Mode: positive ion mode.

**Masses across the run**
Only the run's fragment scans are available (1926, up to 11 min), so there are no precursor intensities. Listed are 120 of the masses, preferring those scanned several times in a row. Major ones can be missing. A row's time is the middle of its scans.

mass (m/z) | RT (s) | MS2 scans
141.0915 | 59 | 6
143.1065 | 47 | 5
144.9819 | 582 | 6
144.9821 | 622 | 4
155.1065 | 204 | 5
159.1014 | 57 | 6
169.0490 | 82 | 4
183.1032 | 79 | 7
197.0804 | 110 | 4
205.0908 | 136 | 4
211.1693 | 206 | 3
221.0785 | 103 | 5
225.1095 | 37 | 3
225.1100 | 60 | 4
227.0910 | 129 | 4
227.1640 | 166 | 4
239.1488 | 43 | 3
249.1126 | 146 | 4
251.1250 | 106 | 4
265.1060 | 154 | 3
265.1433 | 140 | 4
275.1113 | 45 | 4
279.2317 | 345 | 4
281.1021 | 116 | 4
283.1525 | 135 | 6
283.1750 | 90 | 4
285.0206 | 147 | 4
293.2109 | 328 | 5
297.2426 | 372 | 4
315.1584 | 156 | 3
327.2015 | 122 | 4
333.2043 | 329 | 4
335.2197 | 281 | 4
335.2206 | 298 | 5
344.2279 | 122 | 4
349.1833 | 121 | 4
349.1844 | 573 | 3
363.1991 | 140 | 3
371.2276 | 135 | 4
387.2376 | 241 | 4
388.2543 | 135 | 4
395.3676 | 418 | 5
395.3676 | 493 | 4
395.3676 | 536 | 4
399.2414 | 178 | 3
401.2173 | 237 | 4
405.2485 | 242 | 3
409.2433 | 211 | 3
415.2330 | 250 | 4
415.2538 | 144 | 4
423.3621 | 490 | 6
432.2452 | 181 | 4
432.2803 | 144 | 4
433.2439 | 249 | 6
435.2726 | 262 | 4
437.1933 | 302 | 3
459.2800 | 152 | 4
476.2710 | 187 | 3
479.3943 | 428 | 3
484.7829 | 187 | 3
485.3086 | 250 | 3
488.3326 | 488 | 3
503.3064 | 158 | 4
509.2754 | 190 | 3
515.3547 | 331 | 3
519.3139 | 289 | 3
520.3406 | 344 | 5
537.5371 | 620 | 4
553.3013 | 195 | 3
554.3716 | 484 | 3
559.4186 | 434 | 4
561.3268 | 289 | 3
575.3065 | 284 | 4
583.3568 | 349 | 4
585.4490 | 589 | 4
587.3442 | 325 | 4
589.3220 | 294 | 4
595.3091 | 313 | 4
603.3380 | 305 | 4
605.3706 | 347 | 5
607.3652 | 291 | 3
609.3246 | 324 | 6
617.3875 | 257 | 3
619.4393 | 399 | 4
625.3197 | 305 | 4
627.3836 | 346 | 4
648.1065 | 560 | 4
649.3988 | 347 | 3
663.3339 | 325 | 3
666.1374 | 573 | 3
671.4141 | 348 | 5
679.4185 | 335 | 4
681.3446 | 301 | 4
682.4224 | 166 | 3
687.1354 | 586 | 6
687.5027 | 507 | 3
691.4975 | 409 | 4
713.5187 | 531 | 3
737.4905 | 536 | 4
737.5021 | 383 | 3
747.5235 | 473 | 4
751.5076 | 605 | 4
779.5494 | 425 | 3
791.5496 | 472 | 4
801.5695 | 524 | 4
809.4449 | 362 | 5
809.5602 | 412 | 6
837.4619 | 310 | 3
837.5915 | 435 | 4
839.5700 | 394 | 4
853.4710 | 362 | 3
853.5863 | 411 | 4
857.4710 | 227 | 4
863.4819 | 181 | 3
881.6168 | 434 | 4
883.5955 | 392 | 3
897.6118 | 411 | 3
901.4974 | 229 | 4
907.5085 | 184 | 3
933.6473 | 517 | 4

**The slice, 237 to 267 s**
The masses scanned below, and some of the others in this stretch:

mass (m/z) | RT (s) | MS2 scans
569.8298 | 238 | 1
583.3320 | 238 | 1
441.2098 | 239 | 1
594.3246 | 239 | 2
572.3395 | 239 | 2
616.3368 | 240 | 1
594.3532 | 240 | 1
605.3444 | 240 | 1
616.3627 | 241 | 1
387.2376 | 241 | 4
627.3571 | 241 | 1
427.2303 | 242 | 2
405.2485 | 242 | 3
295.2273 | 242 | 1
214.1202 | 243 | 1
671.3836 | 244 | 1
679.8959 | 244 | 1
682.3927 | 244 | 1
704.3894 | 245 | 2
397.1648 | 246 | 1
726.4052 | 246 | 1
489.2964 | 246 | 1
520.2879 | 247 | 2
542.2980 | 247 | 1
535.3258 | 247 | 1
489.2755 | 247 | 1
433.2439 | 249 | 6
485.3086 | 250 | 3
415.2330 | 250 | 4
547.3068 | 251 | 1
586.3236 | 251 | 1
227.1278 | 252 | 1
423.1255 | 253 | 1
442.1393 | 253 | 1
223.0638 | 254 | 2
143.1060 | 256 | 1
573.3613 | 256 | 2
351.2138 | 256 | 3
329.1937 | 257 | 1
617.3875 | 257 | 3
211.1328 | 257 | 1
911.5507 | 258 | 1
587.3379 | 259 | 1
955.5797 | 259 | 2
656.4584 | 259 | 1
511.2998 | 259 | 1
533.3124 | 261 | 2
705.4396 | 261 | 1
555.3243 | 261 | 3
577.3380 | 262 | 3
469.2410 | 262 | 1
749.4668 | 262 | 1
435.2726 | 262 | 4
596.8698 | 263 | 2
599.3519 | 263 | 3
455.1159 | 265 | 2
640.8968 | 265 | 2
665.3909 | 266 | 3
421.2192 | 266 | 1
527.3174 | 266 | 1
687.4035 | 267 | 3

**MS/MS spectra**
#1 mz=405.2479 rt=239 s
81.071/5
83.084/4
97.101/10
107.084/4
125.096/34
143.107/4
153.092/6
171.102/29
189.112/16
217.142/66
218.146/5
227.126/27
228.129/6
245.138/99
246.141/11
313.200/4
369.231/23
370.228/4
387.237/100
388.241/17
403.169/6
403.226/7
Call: Best ion formula, uncertain: C20H37O8+.
Peak formulas, by exact mass:
- 387.237 C20H35O7+
- 313.200 C17H29O5+
- 245.138 C12H21O5+
- 217.142 C11H21O4+
- 189.112 C9H17O4+
- 171.102 C9H15O3+
- 143.107 C8H15O2+
- 125.096 C8H13O+
- 97.101 C7H13+
- 81.071 C6H9+

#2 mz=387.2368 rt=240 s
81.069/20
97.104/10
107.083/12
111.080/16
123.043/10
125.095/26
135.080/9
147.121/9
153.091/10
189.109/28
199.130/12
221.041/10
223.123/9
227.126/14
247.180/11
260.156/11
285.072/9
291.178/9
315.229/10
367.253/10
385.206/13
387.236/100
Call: Best ion formula, uncertain: C20H35O7+. This scan alone may not settle the call.

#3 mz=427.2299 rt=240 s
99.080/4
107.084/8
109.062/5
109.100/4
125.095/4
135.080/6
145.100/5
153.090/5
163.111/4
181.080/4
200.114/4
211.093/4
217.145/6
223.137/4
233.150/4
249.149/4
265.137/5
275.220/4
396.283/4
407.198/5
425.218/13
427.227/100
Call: Best ion formula, uncertain: C20H36NaO8+. This scan alone may not settle the call.

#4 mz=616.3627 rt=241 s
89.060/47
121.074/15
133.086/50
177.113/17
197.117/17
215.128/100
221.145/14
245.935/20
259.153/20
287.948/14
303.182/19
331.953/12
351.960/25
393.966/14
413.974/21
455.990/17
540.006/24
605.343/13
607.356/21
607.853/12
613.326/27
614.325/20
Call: Fragments with one fitting formula: 133.086 C6H13O3+, 89.060 C4H9O2+. Formula: undetermined. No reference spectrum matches.

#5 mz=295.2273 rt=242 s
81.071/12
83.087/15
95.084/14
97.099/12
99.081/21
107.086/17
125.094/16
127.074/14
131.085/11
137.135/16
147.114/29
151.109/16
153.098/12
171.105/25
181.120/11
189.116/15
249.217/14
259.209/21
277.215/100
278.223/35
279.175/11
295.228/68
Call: Composition C18H31O3+; not identified further.

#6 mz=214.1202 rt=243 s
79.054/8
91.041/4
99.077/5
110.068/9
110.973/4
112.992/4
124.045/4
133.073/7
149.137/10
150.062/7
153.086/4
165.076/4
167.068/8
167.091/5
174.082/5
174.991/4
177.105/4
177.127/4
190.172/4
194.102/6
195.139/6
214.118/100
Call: Fragments with one fitting formula: 79.054 C6H7+. Formula: undetermined. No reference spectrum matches.

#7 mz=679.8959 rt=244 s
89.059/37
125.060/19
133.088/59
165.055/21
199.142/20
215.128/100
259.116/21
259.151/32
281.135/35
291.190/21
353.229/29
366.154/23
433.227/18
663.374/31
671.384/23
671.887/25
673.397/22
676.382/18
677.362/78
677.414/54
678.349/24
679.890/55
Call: Fragments with one fitting formula: 125.060 C7H9O2+, 89.059 C4H9O2+. Formula: undetermined. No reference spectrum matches.

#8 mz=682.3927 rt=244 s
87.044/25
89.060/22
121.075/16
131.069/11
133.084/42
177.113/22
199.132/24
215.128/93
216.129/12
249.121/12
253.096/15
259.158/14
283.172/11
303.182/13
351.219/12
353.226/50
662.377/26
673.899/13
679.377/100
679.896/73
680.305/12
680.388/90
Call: Fragments with one fitting formula: 121.075 C7H9N2+, 89.060 C4H9O2+, 87.044 C4H7O2+. Formula: undetermined. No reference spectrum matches.

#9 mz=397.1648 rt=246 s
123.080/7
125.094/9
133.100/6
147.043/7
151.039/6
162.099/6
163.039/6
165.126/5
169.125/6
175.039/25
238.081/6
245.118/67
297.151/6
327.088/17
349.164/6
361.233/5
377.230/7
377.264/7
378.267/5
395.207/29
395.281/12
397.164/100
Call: Best ion formula, uncertain: C23H25O6+. Estimated probability 0.71.
Peak formulas, by exact mass:
- 397.164 precursor
- 245.118 C15H17O3+
- 175.039 C10H7O3+
- 165.126 C11H17O+
- 163.039 C9H7O3+
- 151.039 C8H7O3+
- 147.043 C9H7O2+
- 123.080 C8H11O+

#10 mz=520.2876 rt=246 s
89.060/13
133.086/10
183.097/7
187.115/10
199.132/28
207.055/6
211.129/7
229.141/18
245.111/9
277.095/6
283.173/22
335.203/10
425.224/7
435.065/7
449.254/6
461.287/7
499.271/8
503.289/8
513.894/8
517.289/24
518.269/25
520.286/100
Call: Fragments with one fitting formula: 133.086 C6H13O3+, 89.060 C4H9O2+. Formula: undetermined. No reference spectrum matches.

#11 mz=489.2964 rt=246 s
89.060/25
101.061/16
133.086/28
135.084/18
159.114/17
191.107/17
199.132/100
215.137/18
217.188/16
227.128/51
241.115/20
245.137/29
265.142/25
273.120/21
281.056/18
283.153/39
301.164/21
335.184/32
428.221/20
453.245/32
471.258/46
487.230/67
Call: Fragments with one fitting formula: 89.060 C4H9O2+. Formula: undetermined. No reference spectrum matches.

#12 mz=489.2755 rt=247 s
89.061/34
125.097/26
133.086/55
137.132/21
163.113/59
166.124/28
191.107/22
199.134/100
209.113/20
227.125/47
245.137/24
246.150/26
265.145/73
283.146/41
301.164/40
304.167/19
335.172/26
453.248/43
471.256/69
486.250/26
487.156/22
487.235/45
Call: Fragments with one fitting formula: 137.132 C10H17+, 133.086 C6H13O3+. Formula: undetermined. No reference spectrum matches.

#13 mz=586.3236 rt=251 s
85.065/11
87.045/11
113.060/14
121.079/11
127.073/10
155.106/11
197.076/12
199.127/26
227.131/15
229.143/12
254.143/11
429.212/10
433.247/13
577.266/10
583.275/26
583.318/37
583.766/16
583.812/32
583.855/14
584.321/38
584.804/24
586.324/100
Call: Fragments with one fitting formula: 113.060 C6H9O2+, 87.045 C4H7O2+, 85.065 C5H9O+. Formula: undetermined. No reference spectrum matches.

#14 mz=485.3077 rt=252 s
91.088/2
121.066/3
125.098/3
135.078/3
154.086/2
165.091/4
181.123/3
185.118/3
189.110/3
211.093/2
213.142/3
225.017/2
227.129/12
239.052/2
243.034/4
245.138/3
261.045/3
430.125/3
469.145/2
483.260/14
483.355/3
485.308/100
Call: Fragments with one fitting formula: 165.091 C10H13O2+, 154.086 C8H12NO2+. Formula: undetermined. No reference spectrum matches.

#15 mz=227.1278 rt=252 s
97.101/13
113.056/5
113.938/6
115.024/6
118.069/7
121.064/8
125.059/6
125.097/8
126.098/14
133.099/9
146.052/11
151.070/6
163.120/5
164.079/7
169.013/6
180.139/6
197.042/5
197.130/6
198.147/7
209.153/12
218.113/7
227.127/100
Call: Best ion formula, uncertain: C12H19O4+. This scan alone may not settle the call.

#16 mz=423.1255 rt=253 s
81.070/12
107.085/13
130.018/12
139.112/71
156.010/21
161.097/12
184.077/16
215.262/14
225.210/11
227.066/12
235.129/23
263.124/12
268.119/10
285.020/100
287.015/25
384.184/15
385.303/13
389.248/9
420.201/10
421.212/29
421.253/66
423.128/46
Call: Fragments with one fitting formula: 139.112 C9H15O+, 107.085 C8H11+, 81.070 C6H9+. Formula: undetermined. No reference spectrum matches.

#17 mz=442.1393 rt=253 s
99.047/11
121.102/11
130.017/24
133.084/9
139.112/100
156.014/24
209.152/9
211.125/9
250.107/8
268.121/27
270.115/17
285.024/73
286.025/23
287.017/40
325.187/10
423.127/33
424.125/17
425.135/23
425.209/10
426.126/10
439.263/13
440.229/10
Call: Fragments with one fitting formula: 139.112 C9H15O+, 121.102 C9H13+. Formula: undetermined. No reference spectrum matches.

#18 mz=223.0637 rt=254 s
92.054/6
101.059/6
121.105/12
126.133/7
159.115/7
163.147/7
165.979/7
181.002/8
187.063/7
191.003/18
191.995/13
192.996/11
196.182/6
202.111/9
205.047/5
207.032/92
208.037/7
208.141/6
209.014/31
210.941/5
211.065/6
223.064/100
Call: Reads as siloxane background ion. This scan alone may not settle the call. Estimated probability 0.93.

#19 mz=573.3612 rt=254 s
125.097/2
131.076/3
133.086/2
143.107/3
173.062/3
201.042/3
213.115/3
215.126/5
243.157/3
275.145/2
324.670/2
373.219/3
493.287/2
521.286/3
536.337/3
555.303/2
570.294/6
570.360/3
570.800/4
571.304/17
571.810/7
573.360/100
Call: Fragments with one fitting formula: 143.107 C8H15O2+, 133.086 C6H13O3+. Formula: undetermined. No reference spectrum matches.

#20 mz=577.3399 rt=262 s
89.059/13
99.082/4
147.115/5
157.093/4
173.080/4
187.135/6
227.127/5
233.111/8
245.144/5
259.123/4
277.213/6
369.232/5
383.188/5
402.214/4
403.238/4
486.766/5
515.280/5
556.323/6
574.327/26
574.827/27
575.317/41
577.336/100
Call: Best ion formula, uncertain: C32H49O9+. This scan alone may not settle the call.

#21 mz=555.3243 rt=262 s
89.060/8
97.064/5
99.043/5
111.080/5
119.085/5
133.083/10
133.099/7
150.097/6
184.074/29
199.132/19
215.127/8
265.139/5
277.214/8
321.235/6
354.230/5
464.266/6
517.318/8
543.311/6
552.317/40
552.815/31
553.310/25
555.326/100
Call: Fragments with one fitting formula: 119.085 C9H11+, 89.060 C4H9O2+. Formula: undetermined. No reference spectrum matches.

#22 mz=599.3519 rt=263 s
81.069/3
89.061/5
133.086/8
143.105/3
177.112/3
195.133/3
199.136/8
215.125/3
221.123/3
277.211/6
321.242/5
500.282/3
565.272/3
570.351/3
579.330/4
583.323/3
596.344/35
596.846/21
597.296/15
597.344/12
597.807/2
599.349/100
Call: Fragments with one fitting formula: 133.086 C6H13O3+. Formula: undetermined. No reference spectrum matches.

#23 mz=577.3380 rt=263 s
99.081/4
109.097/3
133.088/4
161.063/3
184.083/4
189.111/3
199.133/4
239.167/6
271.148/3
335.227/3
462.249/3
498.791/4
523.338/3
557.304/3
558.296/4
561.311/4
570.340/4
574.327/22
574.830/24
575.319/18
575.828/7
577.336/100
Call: Best ion formula, uncertain: C32H49O9+. This scan alone may not settle the call.

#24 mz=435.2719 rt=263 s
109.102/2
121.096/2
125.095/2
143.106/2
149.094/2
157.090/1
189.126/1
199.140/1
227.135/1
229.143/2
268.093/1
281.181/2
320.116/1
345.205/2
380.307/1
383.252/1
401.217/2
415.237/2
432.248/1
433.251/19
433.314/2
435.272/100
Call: Best ion formula, uncertain: C23H40NaO6+. This scan alone may not settle the call.

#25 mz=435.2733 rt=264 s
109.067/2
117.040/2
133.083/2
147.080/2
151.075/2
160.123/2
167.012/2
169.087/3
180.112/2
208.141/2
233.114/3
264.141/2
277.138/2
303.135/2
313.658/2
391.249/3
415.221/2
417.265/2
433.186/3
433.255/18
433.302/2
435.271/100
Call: Best ion formula, uncertain: C23H40NaO6+. This scan alone may not settle the call.

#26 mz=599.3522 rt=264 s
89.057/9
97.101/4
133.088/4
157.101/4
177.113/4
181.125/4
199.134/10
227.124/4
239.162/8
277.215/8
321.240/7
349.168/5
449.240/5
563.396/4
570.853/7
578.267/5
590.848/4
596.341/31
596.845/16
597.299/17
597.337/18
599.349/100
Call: Fragments with one fitting formula: 157.101 C12H13+, 97.101 C7H13+. Formula: undetermined. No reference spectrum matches.

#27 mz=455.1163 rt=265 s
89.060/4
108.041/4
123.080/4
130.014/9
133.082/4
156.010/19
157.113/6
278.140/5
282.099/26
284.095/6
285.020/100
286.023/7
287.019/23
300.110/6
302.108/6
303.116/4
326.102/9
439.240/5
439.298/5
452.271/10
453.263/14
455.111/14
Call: Likely formula C19H23ClN4O5S ([M+H]+, ion C19H24ClN4O5S+). Estimated probability 0.77.
Candidates for C19H23ClN4O5S [M+H]+, with the chance of each:
- O=C(O)CCCCCCCC(=O)Nc1ccc(S(=O)(=O)Nc2ccc(Cl)nn2)cc1 (in silico) 18%
- other 82%
Peak formulas, by exact mass:
- 455.111 precursor
- 326.102 C18H16NO5+
- 302.108 C13H21ClN3OS+
- 300.110 C13H19ClN3O3+
- 287.019 C9H8ClN4O5+
- 285.020 C10H10ClN4O2S+
- 156.010 C4H4N4OS+•
- 130.014 C4H4NO4+
- 123.080 C8H11O+

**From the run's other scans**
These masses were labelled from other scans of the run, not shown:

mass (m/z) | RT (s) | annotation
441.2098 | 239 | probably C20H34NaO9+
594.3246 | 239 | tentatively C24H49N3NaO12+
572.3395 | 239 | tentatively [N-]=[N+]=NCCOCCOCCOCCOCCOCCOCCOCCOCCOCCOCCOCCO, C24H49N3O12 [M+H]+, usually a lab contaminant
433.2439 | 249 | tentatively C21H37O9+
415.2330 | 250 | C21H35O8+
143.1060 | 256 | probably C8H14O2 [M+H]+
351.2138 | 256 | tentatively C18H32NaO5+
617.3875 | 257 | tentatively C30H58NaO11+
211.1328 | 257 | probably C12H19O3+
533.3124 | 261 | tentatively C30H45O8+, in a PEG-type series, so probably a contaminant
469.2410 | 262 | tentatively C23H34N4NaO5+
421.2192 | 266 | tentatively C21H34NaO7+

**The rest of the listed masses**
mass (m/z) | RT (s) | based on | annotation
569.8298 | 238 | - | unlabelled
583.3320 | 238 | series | probably a PEG-type polymer or detergent, in a series with steps of C2H4O
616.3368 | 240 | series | probably a PEG-type polymer or detergent, in a series with steps of C2H4O
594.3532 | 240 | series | probably a PEG-type polymer or detergent, in a series with steps of C2H4O
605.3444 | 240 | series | probably a PEG-type polymer or detergent, in a series with steps of C2H4O
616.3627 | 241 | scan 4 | unlabelled
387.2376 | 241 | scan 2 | tentatively C20H35O7+
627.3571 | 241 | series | probably a PEG-type polymer or detergent, in a series with steps of C2H4O
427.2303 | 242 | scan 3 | tentatively C20H36NaO8+
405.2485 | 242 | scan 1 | tentatively C20H37O8+
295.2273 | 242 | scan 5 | probably C18H31O3+
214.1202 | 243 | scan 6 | unlabelled
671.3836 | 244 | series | probably a PEG-type polymer or detergent, in a series with steps of C2H4O
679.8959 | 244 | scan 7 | unlabelled
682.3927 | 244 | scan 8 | unlabelled
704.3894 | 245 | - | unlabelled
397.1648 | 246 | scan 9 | tentatively C23H25O6+
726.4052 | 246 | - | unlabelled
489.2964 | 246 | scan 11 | unlabelled
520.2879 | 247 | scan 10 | unlabelled
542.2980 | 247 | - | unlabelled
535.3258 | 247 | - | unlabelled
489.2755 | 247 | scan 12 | unlabelled
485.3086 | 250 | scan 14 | unlabelled
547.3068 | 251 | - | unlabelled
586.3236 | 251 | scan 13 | unlabelled
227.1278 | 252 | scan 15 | tentatively C12H19O4+
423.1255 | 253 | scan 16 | unlabelled
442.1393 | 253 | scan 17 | unlabelled
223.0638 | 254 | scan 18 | probably a siloxane background ion
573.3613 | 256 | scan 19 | unlabelled
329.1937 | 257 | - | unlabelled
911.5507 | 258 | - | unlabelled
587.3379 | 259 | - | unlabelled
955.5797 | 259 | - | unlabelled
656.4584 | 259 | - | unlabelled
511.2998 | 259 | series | probably a PEG-type polymer or detergent, in a series with steps of C2H4O
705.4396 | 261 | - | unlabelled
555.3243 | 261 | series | probably a PEG-type polymer or detergent, in a series with steps of C2H4O
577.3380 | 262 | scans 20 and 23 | tentatively C32H49O9+, in a PEG-type series, so probably a contaminant
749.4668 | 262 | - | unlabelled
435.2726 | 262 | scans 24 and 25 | tentatively C23H40NaO6+
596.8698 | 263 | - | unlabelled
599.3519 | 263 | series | probably a PEG-type polymer or detergent, in a series with steps of C2H4O
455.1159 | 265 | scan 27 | probably C19H23ClN4O5S [M+H]+
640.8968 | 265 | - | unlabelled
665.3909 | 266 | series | probably a PEG-type polymer or detergent, in a series with steps of C2H4O
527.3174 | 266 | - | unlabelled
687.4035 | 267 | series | probably a PEG-type polymer or detergent, in a series with steps of C2H4O